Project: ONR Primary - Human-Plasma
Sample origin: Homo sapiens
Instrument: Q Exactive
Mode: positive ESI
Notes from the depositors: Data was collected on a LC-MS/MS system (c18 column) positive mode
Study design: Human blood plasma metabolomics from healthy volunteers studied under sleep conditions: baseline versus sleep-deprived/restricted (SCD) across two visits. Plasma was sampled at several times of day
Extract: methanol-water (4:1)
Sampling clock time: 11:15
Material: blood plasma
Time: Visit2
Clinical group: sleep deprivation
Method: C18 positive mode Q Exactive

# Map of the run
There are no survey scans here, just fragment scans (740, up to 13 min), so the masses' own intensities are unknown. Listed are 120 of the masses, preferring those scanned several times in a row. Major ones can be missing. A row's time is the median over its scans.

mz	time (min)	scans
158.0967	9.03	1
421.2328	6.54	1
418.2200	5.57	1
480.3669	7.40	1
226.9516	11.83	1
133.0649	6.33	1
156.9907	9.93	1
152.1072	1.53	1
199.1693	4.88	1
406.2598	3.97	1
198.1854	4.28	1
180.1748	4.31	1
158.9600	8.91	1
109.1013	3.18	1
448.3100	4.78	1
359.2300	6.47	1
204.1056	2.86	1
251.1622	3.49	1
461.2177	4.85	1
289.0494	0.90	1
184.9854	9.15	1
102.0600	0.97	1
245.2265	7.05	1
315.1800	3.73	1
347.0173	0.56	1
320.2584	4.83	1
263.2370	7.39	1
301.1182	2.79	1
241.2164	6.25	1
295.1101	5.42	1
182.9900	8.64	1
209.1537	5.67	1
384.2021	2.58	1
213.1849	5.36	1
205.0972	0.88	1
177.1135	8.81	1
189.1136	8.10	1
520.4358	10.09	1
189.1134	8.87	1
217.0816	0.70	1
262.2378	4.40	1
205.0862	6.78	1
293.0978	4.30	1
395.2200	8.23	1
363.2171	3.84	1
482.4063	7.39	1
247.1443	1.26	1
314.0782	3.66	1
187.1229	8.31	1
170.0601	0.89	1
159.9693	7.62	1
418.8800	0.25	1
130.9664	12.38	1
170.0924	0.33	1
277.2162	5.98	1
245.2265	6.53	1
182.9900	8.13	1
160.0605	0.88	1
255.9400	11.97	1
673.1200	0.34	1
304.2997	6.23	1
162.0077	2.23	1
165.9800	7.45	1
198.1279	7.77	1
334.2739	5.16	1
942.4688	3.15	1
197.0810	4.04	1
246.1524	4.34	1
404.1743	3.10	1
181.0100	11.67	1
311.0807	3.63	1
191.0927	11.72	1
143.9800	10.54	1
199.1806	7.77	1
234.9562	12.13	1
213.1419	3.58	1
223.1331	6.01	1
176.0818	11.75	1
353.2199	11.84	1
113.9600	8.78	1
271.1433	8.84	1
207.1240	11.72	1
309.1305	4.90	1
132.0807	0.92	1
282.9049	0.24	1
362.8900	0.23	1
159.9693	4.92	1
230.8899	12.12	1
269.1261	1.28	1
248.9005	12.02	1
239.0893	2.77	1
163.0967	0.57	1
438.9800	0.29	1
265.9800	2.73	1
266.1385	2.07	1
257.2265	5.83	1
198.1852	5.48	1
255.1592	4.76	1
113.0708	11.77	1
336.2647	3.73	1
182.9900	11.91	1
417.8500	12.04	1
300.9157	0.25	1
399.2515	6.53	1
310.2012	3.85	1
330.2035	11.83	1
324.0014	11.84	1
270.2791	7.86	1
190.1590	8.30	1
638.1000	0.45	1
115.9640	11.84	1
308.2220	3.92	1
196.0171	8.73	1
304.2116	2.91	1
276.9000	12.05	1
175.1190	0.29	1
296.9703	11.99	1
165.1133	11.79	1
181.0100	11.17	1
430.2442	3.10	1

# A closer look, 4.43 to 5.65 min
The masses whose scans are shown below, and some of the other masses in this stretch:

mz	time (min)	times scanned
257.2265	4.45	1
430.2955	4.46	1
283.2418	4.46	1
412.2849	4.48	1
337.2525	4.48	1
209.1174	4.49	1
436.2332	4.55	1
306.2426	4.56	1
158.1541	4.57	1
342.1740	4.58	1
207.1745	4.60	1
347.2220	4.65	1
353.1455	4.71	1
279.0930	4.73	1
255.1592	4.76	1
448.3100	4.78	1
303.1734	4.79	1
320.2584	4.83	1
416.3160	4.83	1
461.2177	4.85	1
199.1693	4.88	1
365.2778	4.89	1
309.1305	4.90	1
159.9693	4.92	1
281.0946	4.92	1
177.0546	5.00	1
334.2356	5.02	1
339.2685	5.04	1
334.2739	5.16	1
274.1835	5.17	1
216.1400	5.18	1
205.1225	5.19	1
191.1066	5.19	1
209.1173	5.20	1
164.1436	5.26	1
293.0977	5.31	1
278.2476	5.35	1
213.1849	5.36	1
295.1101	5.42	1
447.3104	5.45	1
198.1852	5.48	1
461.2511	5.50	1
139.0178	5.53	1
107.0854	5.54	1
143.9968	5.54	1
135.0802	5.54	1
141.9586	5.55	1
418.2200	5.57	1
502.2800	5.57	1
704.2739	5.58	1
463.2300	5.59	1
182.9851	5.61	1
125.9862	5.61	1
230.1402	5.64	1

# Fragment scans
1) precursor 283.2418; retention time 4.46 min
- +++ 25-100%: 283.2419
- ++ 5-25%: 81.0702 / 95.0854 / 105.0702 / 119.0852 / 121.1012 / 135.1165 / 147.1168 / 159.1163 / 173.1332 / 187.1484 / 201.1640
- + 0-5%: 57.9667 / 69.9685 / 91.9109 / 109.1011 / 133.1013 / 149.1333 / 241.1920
Ion formula C21H31+; adduct and structure open.
Structure candidates for C21H34O2 [M+H-2H2O]+, most likely first:
  C=CC1CCC2C3C(O)CC4CC(O)CCC4(C)C3CCC12C, p=0.15
  C=CC1CCC2C3CCC4CC(O)CCC4(C)C3CC(O)C12C, p=0.09
  none of these, p=0.76
Annotated peaks:
  283.2419 precursor
  201.1640 C15H21+ loss of C6H10
  187.1484 C14H19+ loss of C7H12
  173.1332 C13H17+
  159.1163 C12H15+
  149.1333 C11H17+
  147.1168 C11H15+
  135.1165 C10H15+
  133.1013 C10H13+
  121.1012 C9H13+
  119.0852 C9H11+
  109.1011 C8H13+
  105.0702 C8H9+
  95.0854 C7H11+
  81.0702 C6H9+

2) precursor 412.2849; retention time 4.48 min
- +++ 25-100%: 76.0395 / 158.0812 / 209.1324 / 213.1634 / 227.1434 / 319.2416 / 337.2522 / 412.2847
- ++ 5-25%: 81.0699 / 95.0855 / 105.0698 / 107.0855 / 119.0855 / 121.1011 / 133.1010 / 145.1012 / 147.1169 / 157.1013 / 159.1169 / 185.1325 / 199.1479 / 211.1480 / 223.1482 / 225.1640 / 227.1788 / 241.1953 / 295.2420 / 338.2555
Ion formula C26H38NO3+; adduct and structure open.
Annotated peaks:
  412.2847 precursor
  337.2522 C24H33O+ loss of C2H5NO2
  319.2416 C24H31+ loss of C2H7NO3
  295.2420 C22H31+
  241.1953 C18H25+
  227.1788 C17H23+
  227.1434 C16H19O+
  225.1640 C17H21+
  223.1482 C17H19+
  213.1634 C16H21+
  211.1480 C16H19+
  209.1324 C16H17+
  199.1479 C15H19+
  185.1325 C14H17+
  159.1169 C12H15+
  158.0812 C7H12NO3+
  157.1013 C12H13+
  147.1169 C11H15+
  145.1012 C11H13+
  133.1010 C10H13+
  121.1011 C9H13+
  119.0855 C9H11+
  107.0855 C8H11+
  105.0698 C8H9+
  95.0855 C7H11+
  81.0699 C6H9+
  76.0395 C2H6NO2+

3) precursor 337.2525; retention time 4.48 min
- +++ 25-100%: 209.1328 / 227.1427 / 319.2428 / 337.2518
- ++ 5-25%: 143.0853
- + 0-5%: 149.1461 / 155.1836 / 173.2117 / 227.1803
Ion formula probably C24H33O+.
Annotated peaks:
  337.2518 precursor
  319.2428 C24H31+ loss of H2O
  227.1803 C17H23+
  227.1427 C16H19O+
  209.1328 C16H17+
  143.0853 C11H11+

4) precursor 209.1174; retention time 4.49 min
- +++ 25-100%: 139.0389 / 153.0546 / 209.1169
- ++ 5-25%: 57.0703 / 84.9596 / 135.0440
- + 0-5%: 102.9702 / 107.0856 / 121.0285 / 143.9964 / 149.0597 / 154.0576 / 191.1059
Ion formula C12H17O3+; adduct and structure open.
Annotated peaks:
  209.1169 precursor
  153.0546 C8H9O3+ loss of C4H8
  149.0597 C9H9O2+ loss of C3H8O
  139.0389 C7H7O3+ loss of C5H10
  135.0440 C8H7O2+ loss of C4H10O
  57.0703 C4H9+

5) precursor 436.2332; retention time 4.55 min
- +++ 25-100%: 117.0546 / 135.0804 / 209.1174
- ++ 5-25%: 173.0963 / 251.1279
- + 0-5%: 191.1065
Ion C23H34NO7+, likely [M+NH4]+ of C23H30O7; structure open.
Structure candidates for C23H30O7 [M+NH4]+, most likely first:
  CC(=O)OCC(O)COc1ccc(C(C)(C)c2ccc(OCC(O)CO)cc2)cc1 (in silico), p=0.20
  CC(=O)OC(CO)COc1ccc(C(C)(C)c2ccc(OCC(O)CO)cc2)cc1 (in silico), p=0.04
  none of these, p=0.76
Annotated peaks:
  251.1279 C14H19O4+
  209.1174 C12H17O3+
  191.1065 C12H15O2+
  173.0963 C12H13O+
  135.0804 C9H11O+
  117.0546 C5H9O3+

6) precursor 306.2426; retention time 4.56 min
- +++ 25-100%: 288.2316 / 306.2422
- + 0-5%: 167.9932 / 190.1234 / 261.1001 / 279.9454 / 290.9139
Ion formula C19H32NO2+; adduct and structure open.
Annotated peaks:
  306.2422 precursor
  288.2316 C19H30NO+ loss of H2O

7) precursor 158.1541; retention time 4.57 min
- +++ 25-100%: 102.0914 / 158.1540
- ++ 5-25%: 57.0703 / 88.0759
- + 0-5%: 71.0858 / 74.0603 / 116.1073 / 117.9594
Ion C9H20NO+, likely [M+H]+ of C9H19NO; structure open.
Annotated peaks:
  158.1540 precursor
  102.0914 C5H12NO+ loss of C4H8
  88.0759 C4H10NO+ loss of C5H10
  74.0603 C3H8NO+ loss of C6H12
  71.0858 C5H11+ loss of C4H9NO
  57.0703 C4H9+

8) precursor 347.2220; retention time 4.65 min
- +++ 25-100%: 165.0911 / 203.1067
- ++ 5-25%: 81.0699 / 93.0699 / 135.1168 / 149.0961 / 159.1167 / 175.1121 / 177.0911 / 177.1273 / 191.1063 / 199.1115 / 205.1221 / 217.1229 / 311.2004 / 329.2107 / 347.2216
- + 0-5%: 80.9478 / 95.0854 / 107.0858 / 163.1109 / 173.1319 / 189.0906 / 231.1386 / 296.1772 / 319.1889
Ion C21H31O4+, likely [M+H]+ of C21H30O4; structure open.
Structure candidates for C21H30O4 [M+H]+, most likely first:
  Cc1c(C)c2c(c(C)c1O)C=CC(C)(CCCC(C)CCC(=O)O)O2 (in silico), p=0.13
  none of these, p=0.87
Annotated peaks:
  347.2216 precursor
  329.2107 C21H29O3+ loss of H2O
  311.2004 C21H27O2+ loss of 2 H2O
  231.1386 C15H19O2+
  217.1229 C14H17O2+
  205.1221 C13H17O2+
  203.1067 C13H15O2+
  199.1115 C14H15O+
  191.1063 C12H15O2+
  177.1273 C12H17O+
  177.0911 C11H13O2+
  175.1121 C12H15O+
  165.0911 C10H13O2+
  159.1167 C12H15+
  149.0961 C10H13O+
  135.1168 C10H15+
  107.0858 C8H11+
  95.0854 C7H11+
  93.0699 C7H9+
  81.0699 C6H9+

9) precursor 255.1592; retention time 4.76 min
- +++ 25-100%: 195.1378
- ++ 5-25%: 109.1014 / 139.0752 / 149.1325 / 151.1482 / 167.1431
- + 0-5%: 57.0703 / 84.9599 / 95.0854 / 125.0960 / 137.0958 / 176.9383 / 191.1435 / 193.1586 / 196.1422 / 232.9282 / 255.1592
Ion C14H23O4+, likely [M+H]+ of C14H22O4; structure open.
Annotated peaks:
  255.1592 precursor
  195.1378 C12H19O2+ loss of C2H4O2
  167.1431 C11H19O+ loss of C3H4O3
  151.1482 C11H19+
  149.1325 C11H17+
  139.0752 C8H11O2+
  109.1014 C8H13+
  57.0703 C4H9+

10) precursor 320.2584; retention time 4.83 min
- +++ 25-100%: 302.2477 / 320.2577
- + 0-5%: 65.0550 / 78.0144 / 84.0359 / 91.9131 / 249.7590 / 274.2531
Ion formula C20H34NO2+; adduct and structure open.
Annotated peaks:
  320.2577 precursor
  302.2477 C20H32NO+ loss of H2O
  274.2531 C19H32N+ loss of CH2O2

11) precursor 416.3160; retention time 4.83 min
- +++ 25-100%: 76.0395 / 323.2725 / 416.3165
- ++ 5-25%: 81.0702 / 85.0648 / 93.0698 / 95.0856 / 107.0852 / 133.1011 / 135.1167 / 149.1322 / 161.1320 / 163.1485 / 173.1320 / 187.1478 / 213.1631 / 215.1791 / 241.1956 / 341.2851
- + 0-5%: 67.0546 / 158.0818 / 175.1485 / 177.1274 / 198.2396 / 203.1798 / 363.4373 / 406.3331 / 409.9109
Ion formula C26H42NO3+; adduct and structure open. Likely class: Steroids and steroid derivatives.
Annotated peaks:
  416.3165 precursor
  341.2851 C24H37O+ loss of C2H5NO2
  323.2725 C24H35+ loss of C2H7NO3
  241.1956 C18H25+
  215.1791 C16H23+
  213.1631 C16H21+
  203.1798 C15H23+
  187.1478 C14H19+
  175.1485 C13H19+
  173.1320 C13H17+
  163.1485 C12H19+
  161.1320 C12H17+
  158.0818 C7H12NO3+
  149.1322 C11H17+
  135.1167 C10H15+
  133.1011 C10H13+
  107.0852 C8H11+
  95.0856 C7H11+
  93.0698 C7H9+
  85.0648 C5H9O+
  81.0702 C6H9+
  76.0395 C2H6NO2+

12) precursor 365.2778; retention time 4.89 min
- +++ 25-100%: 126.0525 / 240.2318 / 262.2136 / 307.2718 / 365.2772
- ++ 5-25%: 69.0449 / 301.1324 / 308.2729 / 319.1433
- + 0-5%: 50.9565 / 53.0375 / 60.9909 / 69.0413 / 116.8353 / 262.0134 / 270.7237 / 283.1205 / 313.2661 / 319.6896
Lauramidopropyl betaine, CCCCCCCCCCCC(=O)NCCC[N+](C)(C)CC(=O)[O-] or a close isomer (C19H38N2O3, [M+Na]+). Likely class: Carboxylic acids and derivatives.
Annotated peaks:
  365.2772 precursor
  307.2718 C17H36N2NaO+ loss of C2H2O2
  262.2136 C15H29NNaO+
  240.2318 C15H30NO+
  126.0525 C4H9NNaO2+
  69.0449 C3H5N2+

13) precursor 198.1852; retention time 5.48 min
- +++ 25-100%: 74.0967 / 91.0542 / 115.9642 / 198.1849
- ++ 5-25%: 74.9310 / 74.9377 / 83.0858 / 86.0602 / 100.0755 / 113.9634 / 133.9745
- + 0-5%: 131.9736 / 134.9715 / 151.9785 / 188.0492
Ion formula probably C12H24NO+. A better scan would help confirm this.

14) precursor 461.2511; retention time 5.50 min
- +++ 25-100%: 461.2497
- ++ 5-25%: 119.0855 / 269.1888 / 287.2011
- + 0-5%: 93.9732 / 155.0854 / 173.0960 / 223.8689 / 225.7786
Ion formula probably C24H38NaO7+. A better scan would help confirm this.
Annotated peaks:
  461.2497 precursor
  287.2011 C19H27O2+
  173.0960 C12H13O+
  155.0854 C12H11+
  119.0855 C9H11+

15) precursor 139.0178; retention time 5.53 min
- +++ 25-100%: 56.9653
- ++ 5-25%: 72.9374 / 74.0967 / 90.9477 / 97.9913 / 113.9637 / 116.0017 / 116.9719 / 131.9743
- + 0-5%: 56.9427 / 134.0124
Likely inorganic or metal-containing ion.

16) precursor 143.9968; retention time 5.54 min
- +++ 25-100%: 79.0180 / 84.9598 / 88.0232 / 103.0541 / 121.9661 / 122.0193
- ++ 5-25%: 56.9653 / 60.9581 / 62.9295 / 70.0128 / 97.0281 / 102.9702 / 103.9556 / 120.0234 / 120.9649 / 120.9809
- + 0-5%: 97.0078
Small ions: 97.0281 C5H5O2+, 79.0180 C5H3O+. No formula scored well. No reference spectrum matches.

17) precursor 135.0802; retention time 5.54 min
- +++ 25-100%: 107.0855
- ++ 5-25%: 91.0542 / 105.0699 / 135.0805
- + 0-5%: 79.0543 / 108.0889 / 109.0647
Ion C9H11O+, likely [M+H]+ of C9H10O; structure open. Likely class: Benzene and substituted derivatives.
Structure candidates for C9H10O [M+H]+, most likely first:
  3,4-Dimethylbenzaldehyde, Cc1ccc(C=O)cc1C, p=0.15
  2,4-Dimethylbenzaldehyde, Cc1ccc(C=O)c(C)c1, p=0.07
  3,5-Dimethylbenzaldehyde, Cc1cc(C)cc(C=O)c1, p=0.04
  none of these, p=0.74
Annotated peaks:
  135.0805 precursor
  109.0647 C7H9O+ loss of C2H2
  107.0855 C8H11+ loss of CO
  105.0699 C8H9+ loss of CH2O
  91.0542 C7H7+ loss of C2H4O

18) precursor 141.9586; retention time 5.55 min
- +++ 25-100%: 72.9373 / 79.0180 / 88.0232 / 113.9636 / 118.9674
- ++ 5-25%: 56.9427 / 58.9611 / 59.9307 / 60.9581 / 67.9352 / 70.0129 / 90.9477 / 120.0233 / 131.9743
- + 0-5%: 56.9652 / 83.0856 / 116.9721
Likely inorganic or metal-containing ion.

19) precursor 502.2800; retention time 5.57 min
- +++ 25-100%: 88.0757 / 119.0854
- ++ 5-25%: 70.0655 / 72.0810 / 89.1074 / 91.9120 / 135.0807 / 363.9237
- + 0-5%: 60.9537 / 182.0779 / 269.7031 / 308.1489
Ranked ion formulas (unconfirmed): C28H40NO7+ 0.67. Assuming C28H40NO7+: assigned ions: 308.1489 C16H22NO5+, 135.0807 C9H11O+, 119.0854 C9H11+. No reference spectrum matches.

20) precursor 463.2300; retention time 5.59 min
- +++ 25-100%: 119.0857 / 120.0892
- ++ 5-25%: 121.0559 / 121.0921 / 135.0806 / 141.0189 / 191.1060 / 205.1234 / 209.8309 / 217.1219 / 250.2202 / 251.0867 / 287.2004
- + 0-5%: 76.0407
Small ions: 135.0806 C9H11O+, 119.0857 C9H11+. No formula scored well. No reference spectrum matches.

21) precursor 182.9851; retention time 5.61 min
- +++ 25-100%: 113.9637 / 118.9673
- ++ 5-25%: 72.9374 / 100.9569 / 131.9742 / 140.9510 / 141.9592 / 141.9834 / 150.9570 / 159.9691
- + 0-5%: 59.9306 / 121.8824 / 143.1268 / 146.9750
Likely inorganic or metal-containing ion.

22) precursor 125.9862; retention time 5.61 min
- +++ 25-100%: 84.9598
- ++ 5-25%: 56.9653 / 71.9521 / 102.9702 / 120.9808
Probably not a sample metabolite as such: calcium adduct ion, CaC3H4NO2+.

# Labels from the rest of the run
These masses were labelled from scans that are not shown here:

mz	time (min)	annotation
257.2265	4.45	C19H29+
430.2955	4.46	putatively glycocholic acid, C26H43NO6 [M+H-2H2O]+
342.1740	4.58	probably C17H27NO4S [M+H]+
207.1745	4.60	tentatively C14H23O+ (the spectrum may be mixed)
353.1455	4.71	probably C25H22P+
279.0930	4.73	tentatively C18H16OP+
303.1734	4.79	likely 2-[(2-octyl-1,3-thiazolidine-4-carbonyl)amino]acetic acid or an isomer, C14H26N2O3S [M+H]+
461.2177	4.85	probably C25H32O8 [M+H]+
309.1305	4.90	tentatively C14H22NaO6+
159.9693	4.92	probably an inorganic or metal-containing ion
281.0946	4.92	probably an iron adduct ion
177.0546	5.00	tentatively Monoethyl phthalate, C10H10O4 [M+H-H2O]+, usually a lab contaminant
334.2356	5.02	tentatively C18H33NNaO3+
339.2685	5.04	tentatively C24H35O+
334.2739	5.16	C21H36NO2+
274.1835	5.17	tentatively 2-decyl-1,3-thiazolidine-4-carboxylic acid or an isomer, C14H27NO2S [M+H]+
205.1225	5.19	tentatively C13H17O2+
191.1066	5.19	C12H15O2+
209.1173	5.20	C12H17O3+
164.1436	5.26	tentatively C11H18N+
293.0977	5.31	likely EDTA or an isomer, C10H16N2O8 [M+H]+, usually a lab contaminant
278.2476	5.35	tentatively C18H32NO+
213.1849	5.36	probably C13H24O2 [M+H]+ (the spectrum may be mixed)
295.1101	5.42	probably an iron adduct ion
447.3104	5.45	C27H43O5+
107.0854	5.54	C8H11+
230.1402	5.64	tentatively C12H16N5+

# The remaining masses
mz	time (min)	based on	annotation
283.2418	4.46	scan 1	C21H31+
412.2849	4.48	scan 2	C26H38NO3+
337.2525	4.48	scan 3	tentatively C24H33O+
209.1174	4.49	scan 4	C12H17O3+
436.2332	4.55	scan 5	probably C23H30O7 [M+NH4]+
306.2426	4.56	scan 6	C19H32NO2+
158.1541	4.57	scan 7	probably C9H19NO [M+H]+
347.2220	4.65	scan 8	probably C21H30O4 [M+H]+
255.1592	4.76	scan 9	probably C14H22O4 [M+H]+
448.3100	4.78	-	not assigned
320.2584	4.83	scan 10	C20H34NO2+
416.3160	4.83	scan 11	C26H42NO3+
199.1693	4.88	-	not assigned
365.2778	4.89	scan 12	Lauramidopropyl betaine or an isomer, C19H38N2O3 [M+Na]+, usually a lab contaminant
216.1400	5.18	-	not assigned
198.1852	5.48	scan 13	tentatively C12H24NO+
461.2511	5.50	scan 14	tentatively C24H38NaO7+
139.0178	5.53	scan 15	probably an inorganic or metal-containing ion
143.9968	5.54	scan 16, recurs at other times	not assigned (perhaps background, or a peak's tail)
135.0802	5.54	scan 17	probably C9H10O [M+H]+
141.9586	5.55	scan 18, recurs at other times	probably an inorganic or metal-containing ion (perhaps background, or a peak's tail)
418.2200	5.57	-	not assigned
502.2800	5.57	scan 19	not assigned
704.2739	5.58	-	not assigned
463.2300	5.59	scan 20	not assigned
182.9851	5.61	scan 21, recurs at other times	probably an inorganic or metal-containing ion (perhaps background, or a peak's tail)
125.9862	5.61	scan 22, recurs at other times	probably a calcium adduct ion (perhaps background, or a peak's tail)